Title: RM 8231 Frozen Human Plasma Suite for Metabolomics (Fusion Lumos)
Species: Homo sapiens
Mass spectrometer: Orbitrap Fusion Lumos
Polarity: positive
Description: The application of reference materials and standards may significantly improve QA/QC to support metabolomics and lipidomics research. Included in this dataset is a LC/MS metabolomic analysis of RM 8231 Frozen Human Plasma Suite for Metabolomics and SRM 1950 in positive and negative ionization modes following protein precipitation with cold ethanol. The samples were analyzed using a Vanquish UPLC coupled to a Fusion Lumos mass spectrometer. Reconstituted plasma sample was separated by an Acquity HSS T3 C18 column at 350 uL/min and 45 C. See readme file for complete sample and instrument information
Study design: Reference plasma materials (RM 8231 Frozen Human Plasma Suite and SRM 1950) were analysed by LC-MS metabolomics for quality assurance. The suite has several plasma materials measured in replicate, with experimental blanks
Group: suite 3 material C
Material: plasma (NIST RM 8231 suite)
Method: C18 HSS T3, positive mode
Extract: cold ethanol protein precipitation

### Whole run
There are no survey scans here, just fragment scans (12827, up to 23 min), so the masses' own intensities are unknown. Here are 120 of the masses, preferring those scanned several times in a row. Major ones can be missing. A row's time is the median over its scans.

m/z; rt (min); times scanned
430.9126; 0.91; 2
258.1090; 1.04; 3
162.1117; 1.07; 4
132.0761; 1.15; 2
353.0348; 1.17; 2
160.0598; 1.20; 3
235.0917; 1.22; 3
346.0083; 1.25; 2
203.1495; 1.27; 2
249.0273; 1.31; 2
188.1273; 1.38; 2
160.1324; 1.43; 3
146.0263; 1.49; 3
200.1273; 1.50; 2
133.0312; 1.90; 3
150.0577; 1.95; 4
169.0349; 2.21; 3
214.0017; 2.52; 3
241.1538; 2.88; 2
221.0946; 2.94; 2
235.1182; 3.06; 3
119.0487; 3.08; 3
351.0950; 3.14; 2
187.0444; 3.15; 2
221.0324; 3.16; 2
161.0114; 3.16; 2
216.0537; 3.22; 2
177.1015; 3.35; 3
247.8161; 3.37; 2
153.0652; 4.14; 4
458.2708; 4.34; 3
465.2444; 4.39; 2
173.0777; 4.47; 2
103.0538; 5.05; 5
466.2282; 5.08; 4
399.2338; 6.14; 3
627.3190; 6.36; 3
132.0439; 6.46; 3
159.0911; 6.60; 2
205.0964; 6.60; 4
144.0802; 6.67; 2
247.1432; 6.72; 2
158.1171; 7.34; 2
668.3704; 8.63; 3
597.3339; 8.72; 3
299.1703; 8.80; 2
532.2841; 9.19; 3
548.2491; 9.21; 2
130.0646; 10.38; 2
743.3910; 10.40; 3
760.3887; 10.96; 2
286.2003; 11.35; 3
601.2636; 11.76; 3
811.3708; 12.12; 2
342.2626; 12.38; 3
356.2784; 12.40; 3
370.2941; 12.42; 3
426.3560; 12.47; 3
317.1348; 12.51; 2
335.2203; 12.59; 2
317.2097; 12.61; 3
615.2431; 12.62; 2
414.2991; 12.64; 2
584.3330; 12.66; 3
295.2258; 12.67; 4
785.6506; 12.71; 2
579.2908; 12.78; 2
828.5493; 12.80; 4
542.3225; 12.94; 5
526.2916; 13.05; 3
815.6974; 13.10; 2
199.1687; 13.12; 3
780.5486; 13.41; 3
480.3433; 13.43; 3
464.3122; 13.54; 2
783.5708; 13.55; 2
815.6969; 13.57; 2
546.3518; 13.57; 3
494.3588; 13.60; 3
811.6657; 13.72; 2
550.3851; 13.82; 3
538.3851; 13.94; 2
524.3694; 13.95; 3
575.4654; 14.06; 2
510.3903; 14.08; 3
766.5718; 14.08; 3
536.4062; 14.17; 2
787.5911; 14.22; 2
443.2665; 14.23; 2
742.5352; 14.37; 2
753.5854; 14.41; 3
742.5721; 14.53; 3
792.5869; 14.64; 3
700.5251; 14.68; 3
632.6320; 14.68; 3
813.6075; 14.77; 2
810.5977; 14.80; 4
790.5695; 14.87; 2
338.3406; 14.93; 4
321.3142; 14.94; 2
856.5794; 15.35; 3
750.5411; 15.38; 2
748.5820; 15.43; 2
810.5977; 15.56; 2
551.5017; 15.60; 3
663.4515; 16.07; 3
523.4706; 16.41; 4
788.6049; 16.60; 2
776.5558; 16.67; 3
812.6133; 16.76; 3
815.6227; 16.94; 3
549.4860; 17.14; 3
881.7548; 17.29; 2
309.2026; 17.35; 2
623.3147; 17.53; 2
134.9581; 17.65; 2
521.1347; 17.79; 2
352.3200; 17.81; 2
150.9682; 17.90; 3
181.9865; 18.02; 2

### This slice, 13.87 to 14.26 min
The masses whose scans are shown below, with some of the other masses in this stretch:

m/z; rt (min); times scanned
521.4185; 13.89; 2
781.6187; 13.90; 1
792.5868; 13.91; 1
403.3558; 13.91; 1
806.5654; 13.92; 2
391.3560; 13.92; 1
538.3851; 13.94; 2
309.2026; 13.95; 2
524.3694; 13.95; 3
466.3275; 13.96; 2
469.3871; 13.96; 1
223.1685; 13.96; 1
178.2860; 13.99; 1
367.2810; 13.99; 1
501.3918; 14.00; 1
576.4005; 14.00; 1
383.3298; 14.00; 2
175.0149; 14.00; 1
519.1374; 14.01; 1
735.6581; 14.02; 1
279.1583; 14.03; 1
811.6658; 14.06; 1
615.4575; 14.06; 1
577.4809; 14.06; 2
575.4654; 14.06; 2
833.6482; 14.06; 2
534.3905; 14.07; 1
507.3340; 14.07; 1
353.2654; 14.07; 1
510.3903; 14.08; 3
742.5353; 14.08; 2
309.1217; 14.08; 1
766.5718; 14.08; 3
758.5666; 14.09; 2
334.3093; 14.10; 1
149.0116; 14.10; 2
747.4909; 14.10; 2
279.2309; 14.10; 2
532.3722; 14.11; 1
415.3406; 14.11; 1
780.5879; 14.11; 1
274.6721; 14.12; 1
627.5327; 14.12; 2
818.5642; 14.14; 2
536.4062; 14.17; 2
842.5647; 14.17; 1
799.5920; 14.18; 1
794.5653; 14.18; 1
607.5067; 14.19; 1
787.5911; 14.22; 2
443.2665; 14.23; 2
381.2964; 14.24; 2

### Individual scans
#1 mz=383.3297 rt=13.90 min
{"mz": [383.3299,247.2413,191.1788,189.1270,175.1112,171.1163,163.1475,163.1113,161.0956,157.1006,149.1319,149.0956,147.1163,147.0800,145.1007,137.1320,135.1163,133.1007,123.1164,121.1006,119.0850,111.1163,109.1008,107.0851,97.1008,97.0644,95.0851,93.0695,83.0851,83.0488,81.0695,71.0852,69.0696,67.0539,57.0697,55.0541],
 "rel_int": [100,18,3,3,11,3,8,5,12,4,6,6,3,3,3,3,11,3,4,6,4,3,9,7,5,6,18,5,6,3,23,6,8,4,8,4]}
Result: C27H43O+; most likely C27H42O as [M+H]+. No structure assigned. (p = 0.82). Likely class: Steroids and steroid derivatives.
Possible structures for C27H42O [M+H]+ (probability): 3,5-cholestadien-7-one, CC(C)CCCC(C)C1CCC2C3C(=O)C=C4C=CCCC4(C)C3CCC12C (0.20); CC(C)CCCC(C)C1CCC2C3=CC=C4CC(=O)CCC4(C)C3CCC21C (0.18); none of these (0.62)
Peak assignments: 55.0541 = C4H7+; 57.0697 = C4H9+; 67.0539 = C5H7+; 69.0696 = C5H9+; 71.0852 = C5H11+; 81.0695 = C6H9+; 83.0488 = C5H7O+; 83.0851 = C6H11+; 93.0695 = C7H9+; 95.0851 = C7H11+; 97.0644 = C6H9O+; 97.1008 = C7H13+; 107.0851 = C8H11+; 109.1008 = C8H13+; 111.1163 = C8H15+; 119.0850 = C9H11+; 121.1006 = C9H13+; 123.1164 = C9H15+; 133.1007 = C10H13+; 135.1163 = C10H15+; 137.1320 = C10H17+; 145.1007 = C11H13+; 147.0800 = C10H11O+; 147.1163 = C11H15+; 149.0956 = C10H13O+; 149.1319 = C11H17+; 157.1006 = C12H13+; 161.0956 = C11H13O+; 163.1113 = C11H15O+; 163.1475 = C12H19+; 171.1163 = C13H15+; 175.1112 = C12H15O+; 189.1270 = C13H17O+; 191.1788 = C14H23+; 383.3299 = C27H43O+ precursor

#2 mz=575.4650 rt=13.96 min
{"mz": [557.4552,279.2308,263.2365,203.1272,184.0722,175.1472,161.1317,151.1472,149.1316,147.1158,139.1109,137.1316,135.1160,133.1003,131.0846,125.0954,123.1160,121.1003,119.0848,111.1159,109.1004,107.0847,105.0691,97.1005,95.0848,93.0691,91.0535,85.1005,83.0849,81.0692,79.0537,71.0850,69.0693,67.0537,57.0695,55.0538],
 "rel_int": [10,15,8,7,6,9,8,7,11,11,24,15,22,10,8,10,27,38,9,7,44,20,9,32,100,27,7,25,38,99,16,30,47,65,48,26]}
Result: Ion formula probably C36H63O5+.
Peak assignments: 55.0538 = C4H7+; 57.0695 = C4H9+; 67.0537 = C5H7+; 69.0693 = C5H9+; 71.0850 = C5H11+; 79.0537 = C6H7+; 81.0692 = C6H9+; 83.0849 = C6H11+; 85.1005 = C6H13+; 91.0535 = C7H7+; 93.0691 = C7H9+; 95.0848 = C7H11+; 97.1005 = C7H13+; 105.0691 = C8H9+; 107.0847 = C8H11+; 109.1004 = C8H13+; 111.1159 = C8H15+; 119.0848 = C9H11+; 121.1003 = C9H13+; 123.1160 = C9H15+; 125.0954 = C8H13O+; 131.0846 = C10H11+; 133.1003 = C10H13+; 135.1160 = C10H15+; 137.1316 = C10H17+; 139.1109 = C9H15O+; 147.1158 = C11H15+; 149.1316 = C11H17+; 151.1472 = C11H19+; 161.1317 = C12H17+; 175.1472 = C13H19+; 203.1272 = C10H19O4+; 279.2308 = C18H31O2+

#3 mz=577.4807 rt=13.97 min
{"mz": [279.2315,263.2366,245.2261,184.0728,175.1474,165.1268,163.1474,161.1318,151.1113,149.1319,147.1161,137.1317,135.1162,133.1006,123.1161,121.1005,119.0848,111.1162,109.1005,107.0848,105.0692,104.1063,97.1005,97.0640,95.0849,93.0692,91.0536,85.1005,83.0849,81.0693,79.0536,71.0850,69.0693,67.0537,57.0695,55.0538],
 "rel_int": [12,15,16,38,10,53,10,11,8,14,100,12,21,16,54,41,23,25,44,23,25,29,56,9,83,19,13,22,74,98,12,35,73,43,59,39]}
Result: Formula only (level 4): ion C36H65O5+; adduct uncertain.
Peak assignments: 55.0538 = C4H7+; 57.0695 = C4H9+; 67.0537 = C5H7+; 69.0693 = C5H9+; 71.0850 = C5H11+; 79.0536 = C6H7+; 81.0693 = C6H9+; 83.0849 = C6H11+; 85.1005 = C6H13+; 91.0536 = C7H7+; 93.0692 = C7H9+; 95.0849 = C7H11+; 97.0640 = C6H9O+; 97.1005 = C7H13+; 105.0692 = C8H9+; 107.0848 = C8H11+; 109.1005 = C8H13+; 111.1162 = C8H15+; 119.0848 = C9H11+; 121.1005 = C9H13+; 123.1161 = C9H15+; 133.1006 = C10H13+; 135.1162 = C10H15+; 137.1317 = C10H17+; 147.1161 = C11H15+; 149.1319 = C11H17+; 151.1113 = C10H15O+; 161.1318 = C12H17+; 163.1474 = C12H19+; 165.1268 = C11H17O+; 175.1474 = C13H19+

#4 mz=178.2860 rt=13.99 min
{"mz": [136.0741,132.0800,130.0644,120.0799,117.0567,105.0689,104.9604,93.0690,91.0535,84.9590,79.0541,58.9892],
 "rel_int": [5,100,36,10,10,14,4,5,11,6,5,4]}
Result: No confident match or formula.

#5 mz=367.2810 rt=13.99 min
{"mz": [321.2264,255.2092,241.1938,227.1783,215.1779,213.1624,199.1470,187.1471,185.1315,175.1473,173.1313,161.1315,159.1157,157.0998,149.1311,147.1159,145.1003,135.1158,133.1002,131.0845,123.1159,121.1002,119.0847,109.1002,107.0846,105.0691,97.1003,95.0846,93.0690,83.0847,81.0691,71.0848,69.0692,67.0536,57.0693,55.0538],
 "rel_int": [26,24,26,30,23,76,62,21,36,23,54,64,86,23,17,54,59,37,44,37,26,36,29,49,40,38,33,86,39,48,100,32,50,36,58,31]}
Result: Small ions: 161.1315 C12H17+, 159.1157 C12H15+, 157.0998 C12H13+, 149.1311 C11H17+, 147.1159 C11H15+, 145.1003 C11H13+, 135.1158 C10H15+, 133.1002 C10H13+, 131.0845 C10H11+, 123.1159 C9H15+, 121.1002 C9H13+, 119.0847 C9H11+, 109.1002 C8H13+, 107.0846 C8H11+, 105.0691 C8H9+, 97.1003 C7H13+, 95.0846 C7H11+, 93.0690 C7H9+, 83.0847 C6H11+, 81.0691 C6H9+, 71.0848 C5H11+, 69.0692 C5H9+, 67.0536 C5H7+, 57.0693 C4H9+, 55.0538 C4H7+.

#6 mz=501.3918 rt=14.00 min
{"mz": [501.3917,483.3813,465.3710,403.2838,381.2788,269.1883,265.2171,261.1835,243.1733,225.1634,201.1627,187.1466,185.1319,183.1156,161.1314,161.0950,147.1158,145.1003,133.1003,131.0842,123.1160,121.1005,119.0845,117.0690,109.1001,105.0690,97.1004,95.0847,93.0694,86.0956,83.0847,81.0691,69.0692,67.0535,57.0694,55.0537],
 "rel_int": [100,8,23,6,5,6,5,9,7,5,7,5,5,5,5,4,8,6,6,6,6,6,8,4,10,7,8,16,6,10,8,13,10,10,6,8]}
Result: Small ions: 161.1314 C12H17+, 147.1158 C11H15+, 145.1003 C11H13+, 133.1003 C10H13+, 131.0842 C10H11+, 123.1160 C9H15+, 121.1005 C9H13+, 119.0845 C9H11+, 117.0690 C9H9+, 109.1001 C8H13+, 105.0690 C8H9+, 97.1004 C7H13+, 95.0847 C7H11+, 93.0694 C7H9+, 86.0956 C5H12N+, 83.0847 C6H11+, 81.0691 C6H9+, 69.0692 C5H9+, 67.0535 C5H7+, 57.0694 C4H9+, 55.0537 C4H7+.

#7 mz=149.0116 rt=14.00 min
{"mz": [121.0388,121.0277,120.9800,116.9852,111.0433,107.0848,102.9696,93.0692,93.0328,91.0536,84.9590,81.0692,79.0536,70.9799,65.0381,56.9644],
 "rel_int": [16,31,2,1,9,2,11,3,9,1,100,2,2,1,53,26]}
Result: Reads as calcium adduct ion (CaC3H9O4+). This scan alone may not settle the call. (p = 0.94)

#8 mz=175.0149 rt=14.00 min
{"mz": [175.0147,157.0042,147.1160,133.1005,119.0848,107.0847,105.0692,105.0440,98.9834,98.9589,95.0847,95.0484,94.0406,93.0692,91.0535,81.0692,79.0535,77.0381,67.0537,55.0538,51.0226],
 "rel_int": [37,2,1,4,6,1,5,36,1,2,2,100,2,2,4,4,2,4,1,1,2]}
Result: [M+H]+ of C6H7O4P; best candidate, uncertain: Phenylphosphoric acid, O=P(O)(O)Oc1ccccc1. (p = 0.52). Likely class: Organic phosphoric acids and derivatives.
Possible structures for C6H7O4P [M+H]+ (probability): Phenylphosphoric acid, O=P(O)(O)Oc1ccccc1 (0.52); O=[PH](O)OOc1ccccc1 (in silico) (0.03); none of these (0.45)
Peak assignments: 95.0484 = C6H7O+ (HPO3 lost); 175.0147 = C6H8O4P+ precursor

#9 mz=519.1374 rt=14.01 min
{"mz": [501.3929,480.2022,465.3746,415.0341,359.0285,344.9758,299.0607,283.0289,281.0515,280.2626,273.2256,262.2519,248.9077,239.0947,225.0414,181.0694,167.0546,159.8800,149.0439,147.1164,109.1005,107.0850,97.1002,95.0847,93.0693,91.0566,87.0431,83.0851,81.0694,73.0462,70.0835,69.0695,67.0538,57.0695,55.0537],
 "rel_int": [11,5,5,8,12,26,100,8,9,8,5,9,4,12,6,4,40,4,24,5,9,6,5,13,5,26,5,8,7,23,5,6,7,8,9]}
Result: Likely siloxane background ion. (p = 0.95)

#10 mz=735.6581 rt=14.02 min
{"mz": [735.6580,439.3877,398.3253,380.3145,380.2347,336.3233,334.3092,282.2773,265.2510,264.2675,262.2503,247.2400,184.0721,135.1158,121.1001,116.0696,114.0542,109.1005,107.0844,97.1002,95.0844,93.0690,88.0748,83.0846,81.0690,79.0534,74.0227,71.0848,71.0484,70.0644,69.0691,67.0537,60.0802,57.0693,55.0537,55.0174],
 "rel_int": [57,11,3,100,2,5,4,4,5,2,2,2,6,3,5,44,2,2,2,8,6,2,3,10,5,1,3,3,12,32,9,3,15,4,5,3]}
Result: Formula candidates: C45H87N2O5+, score 0.72. If C45H87N2O5+: fragments: 439.3877 C26H51N2O3+, 380.3145 C23H42NO3+, 336.3233 C22H42NO+, 334.3092 C22H40NO+, 265.2510 C18H33O+, 121.1001 C9H13+, 116.0696 C5H10NO2+, 97.1002 C7H13+, 95.0844 C7H11+, 83.0846 C6H11+, 81.0690 C6H9+, 71.0484 C4H7O+, 70.0644 C4H8N+, 69.0691 C5H9+, 60.0802 C3H10N+, 57.0693 C4H9+, 55.0537 C4H7+.

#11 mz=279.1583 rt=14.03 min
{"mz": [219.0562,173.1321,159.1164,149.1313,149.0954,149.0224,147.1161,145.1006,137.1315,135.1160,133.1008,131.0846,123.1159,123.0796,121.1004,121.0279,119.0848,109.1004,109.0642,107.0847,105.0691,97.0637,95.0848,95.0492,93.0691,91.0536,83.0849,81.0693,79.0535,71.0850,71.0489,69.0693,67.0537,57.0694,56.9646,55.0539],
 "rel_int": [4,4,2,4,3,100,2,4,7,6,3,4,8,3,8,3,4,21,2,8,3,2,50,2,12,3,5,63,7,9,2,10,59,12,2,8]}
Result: C16H23O4+; most likely C16H22O4 as [M+H]+. No structure assigned. (p = 0.98). Likely class: Benzene and substituted derivatives.
Peak assignments: 55.0539 = C4H7+; 57.0694 = C4H9+; 67.0537 = C5H7+; 69.0693 = C5H9+; 71.0850 = C5H11+; 79.0535 = C6H7+; 81.0693 = C6H9+; 83.0849 = C6H11+; 93.0691 = C7H9+; 95.0848 = C7H11+; 107.0847 = C8H11+; 109.1004 = C8H13+; 119.0848 = C9H11+; 121.1004 = C9H13+; 123.1159 = C9H15+; 135.1160 = C10H15+; 137.1315 = C10H17+; 145.1006 = C11H13+; 149.0224 = C8H5O3+

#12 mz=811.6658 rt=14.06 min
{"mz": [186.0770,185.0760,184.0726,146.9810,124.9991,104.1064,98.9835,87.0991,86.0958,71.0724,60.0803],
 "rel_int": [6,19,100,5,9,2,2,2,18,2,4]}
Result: Likely the lipid SM 42:3;O2 (C47H91N2O6P, [M+H]+). (p = 0.76).
Peak assignments: 86.0958 = C5H12N+; 124.9991 = C2H6O4P+; 184.0726 = C5H15NO4P+

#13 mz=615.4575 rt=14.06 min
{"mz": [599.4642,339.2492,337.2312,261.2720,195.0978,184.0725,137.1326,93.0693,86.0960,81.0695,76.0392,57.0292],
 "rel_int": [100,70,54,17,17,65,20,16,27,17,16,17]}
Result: Small ions: 93.0693 C7H9+, 86.0960 C5H12N+, 81.0695 C6H9+, 76.0392 C2H6NO2+.

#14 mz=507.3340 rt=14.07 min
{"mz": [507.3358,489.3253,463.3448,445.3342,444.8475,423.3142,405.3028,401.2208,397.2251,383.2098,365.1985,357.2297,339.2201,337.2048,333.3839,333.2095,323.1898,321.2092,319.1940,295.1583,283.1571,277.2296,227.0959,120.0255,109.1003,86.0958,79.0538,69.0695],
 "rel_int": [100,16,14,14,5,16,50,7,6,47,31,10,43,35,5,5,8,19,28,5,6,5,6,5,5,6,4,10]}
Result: Formula candidates: C27H47N4O3S+, score 0.18. Small ions: 109.1003 C8H13+, 86.0958 C5H12N+, 79.0538 C6H7+, 69.0695 C5H9+.

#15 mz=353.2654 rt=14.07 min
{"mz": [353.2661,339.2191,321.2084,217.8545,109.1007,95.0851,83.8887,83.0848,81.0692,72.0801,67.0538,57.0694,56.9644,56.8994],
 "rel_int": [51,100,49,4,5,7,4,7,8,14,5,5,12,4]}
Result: Small ions: 95.0851 C7H11+, 83.0848 C6H11+, 81.0692 C6H9+, 72.0801 C4H10N+, 67.0538 C5H7+, 57.0694 C4H9+.

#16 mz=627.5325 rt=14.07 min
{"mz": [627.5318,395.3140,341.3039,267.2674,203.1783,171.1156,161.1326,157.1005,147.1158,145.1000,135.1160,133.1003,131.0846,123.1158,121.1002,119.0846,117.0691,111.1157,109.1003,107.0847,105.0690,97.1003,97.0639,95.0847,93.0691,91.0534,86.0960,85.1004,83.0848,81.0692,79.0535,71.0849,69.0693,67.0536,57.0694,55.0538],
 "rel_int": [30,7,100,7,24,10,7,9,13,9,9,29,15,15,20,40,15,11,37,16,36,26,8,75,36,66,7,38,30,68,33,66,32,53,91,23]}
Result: Ion formula probably C39H72NaO4+. Another ion of the same compound would help confirm this. (p = 0.68).
Peak assignments: 55.0538 = C4H7+; 57.0694 = C4H9+; 67.0536 = C5H7+; 69.0693 = C5H9+; 71.0849 = C5H11+; 79.0535 = C6H7+; 81.0692 = C6H9+; 83.0848 = C6H11+; 85.1004 = C6H13+; 91.0534 = C7H7+; 93.0691 = C7H9+; 95.0847 = C7H11+; 97.0639 = C6H9O+; 97.1003 = C7H13+; 105.0690 = C8H9+; 107.0847 = C8H11+; 109.1003 = C8H13+; 111.1157 = C8H15+; 117.0691 = C9H9+; 119.0846 = C9H11+; 121.1002 = C9H13+; 123.1158 = C9H15+; 131.0846 = C10H11+; 133.1003 = C10H13+; 135.1160 = C10H15+; 145.1000 = C11H13+; 147.1158 = C11H15+; 157.1005 = C12H13+; 171.1156 = C13H15+; 203.1783 = C15H23+; 395.3140 = C24H43O4+; 627.5318 = C39H72NaO4+ precursor

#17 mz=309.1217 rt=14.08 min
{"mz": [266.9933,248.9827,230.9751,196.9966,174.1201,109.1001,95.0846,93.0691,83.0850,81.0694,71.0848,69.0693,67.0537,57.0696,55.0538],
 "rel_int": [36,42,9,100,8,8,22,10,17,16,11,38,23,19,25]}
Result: Small ions: 109.1001 C8H13+, 95.0846 C7H11+, 93.0691 C7H9+, 83.0850 C6H11+, 81.0694 C6H9+, 71.0848 C5H11+, 69.0693 C5H9+, 67.0537 C5H7+, 57.0696 C4H9+, 55.0538 C4H7+.

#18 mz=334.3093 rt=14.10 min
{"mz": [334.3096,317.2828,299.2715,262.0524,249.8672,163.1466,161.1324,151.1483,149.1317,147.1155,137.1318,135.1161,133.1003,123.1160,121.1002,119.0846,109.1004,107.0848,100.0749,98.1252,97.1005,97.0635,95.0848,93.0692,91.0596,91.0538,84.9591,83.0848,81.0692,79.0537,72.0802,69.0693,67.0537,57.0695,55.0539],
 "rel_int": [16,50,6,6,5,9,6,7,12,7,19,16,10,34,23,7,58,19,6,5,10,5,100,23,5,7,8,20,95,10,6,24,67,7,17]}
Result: The ion is C22H40NO+. (p = 1.00). Likely class: Fatty Acyls.
Peak assignments: 55.0539 = C4H7+; 57.0695 = C4H9+; 67.0537 = C5H7+; 69.0693 = C5H9+; 72.0802 = C4H10N+; 79.0537 = C6H7+; 81.0692 = C6H9+; 83.0848 = C6H11+; 91.0538 = C7H7+; 93.0692 = C7H9+; 95.0848 = C7H11+; 97.0635 = C6H9O+; 97.1005 = C7H13+; 100.0749 = C5H10NO+; 107.0848 = C8H11+; 109.1004 = C8H13+; 119.0846 = C9H11+; 121.1002 = C9H13+; 123.1160 = C9H15+; 133.1003 = C10H13+; 135.1161 = C10H15+; 137.1318 = C10H17+; 147.1155 = C11H15+; 149.1317 = C11H17+; 161.1324 = C12H17+; 163.1466 = C12H19+; 299.2715 = C22H35+ (H2O + NH3 lost); 334.3096 = C22H40NO+ precursor

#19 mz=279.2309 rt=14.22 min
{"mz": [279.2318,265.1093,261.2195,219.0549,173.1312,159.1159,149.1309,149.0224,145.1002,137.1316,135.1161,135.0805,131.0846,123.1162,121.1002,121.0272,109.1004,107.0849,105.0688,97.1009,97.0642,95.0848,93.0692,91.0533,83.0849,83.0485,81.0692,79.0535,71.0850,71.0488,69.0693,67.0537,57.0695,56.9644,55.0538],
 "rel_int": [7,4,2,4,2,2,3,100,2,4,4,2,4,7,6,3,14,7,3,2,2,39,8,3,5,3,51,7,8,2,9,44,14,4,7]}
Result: The ion is C18H31O2+. (p = 1.00). Likely class: Fatty Acyls.
Peak assignments: 55.0538 = C4H7+; 57.0695 = C4H9+; 67.0537 = C5H7+; 69.0693 = C5H9+; 71.0850 = C5H11+; 79.0535 = C6H7+; 81.0692 = C6H9+; 83.0849 = C6H11+; 93.0692 = C7H9+; 95.0848 = C7H11+; 107.0849 = C8H11+; 109.1004 = C8H13+; 121.1002 = C9H13+; 123.1162 = C9H15+; 135.1161 = C10H15+; 137.1316 = C10H17+; 279.2318 = C18H31O2+ precursor

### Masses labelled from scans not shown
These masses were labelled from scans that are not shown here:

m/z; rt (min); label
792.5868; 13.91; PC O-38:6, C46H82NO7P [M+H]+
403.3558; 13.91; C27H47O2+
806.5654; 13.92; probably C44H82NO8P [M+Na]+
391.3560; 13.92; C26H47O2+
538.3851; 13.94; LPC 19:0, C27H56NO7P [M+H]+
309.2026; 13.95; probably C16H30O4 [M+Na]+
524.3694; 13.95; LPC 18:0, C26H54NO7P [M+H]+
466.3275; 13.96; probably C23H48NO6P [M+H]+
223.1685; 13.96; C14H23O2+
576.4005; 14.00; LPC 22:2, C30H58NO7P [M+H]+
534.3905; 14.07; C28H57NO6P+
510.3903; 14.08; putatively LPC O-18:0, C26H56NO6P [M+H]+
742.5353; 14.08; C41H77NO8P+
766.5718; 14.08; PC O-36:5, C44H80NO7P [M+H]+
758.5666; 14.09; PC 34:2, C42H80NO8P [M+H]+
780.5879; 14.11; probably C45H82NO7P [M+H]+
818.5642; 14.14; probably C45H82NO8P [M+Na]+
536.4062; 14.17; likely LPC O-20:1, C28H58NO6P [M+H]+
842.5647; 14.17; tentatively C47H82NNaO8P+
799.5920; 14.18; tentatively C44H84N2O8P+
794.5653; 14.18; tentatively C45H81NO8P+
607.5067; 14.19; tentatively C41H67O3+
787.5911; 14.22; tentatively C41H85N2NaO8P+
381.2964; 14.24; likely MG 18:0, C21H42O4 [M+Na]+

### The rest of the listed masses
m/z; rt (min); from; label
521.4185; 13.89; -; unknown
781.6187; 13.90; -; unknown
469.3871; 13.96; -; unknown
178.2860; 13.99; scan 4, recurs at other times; unknown (perhaps background, or a peak's tail)
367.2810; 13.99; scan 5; unknown
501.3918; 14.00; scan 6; unknown
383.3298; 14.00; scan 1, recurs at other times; probably C27H42O [M+H]+ (perhaps background, or a peak's tail)
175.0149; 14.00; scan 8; tentatively Phenylphosphoric acid, C6H7O4P [M+H]+
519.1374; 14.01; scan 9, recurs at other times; probably a siloxane background ion (perhaps background, or a peak's tail)
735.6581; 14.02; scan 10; unknown
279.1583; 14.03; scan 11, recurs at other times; probably C16H22O4 [M+H]+ (perhaps background, or a peak's tail)
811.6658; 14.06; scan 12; likely SM 42:3;O2, C47H91N2O6P [M+H]+
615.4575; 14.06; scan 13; unknown
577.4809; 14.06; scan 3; C36H65O5+
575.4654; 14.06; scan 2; tentatively C36H63O5+
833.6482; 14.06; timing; probably [M+Na]+ of the molecule that gives 811.6658 (likely SM 42:3;O2)
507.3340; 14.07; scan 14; unknown
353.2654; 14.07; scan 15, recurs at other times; unknown (perhaps background, or a peak's tail)
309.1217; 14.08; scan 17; unknown
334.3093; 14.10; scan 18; C22H40NO+
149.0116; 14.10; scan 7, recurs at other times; probably a calcium adduct ion (perhaps background, or a peak's tail)
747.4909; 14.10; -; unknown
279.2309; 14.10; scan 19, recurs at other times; C18H31O2+ (perhaps background, or a peak's tail)
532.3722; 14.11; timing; probably [M+Na]+ of the molecule that gives 510.3903 (putatively LPC O-18:0)
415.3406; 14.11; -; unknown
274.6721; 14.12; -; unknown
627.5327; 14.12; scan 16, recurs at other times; tentatively C39H72NaO4+ (perhaps background, or a peak's tail)
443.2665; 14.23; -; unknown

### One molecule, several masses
- At 14.06 min, 2 masses probably come from one molecule, likely SM 42:3;O2 (C47H91N2O6P): 811.6658 [M+H]+ and 833.6482 [M+Na]+.
- At 14.08 min, 2 masses probably come from one molecule, putatively LPC O-18:0 (C26H56NO6P): 510.3903 [M+H]+ and 532.3722 [M+Na]+.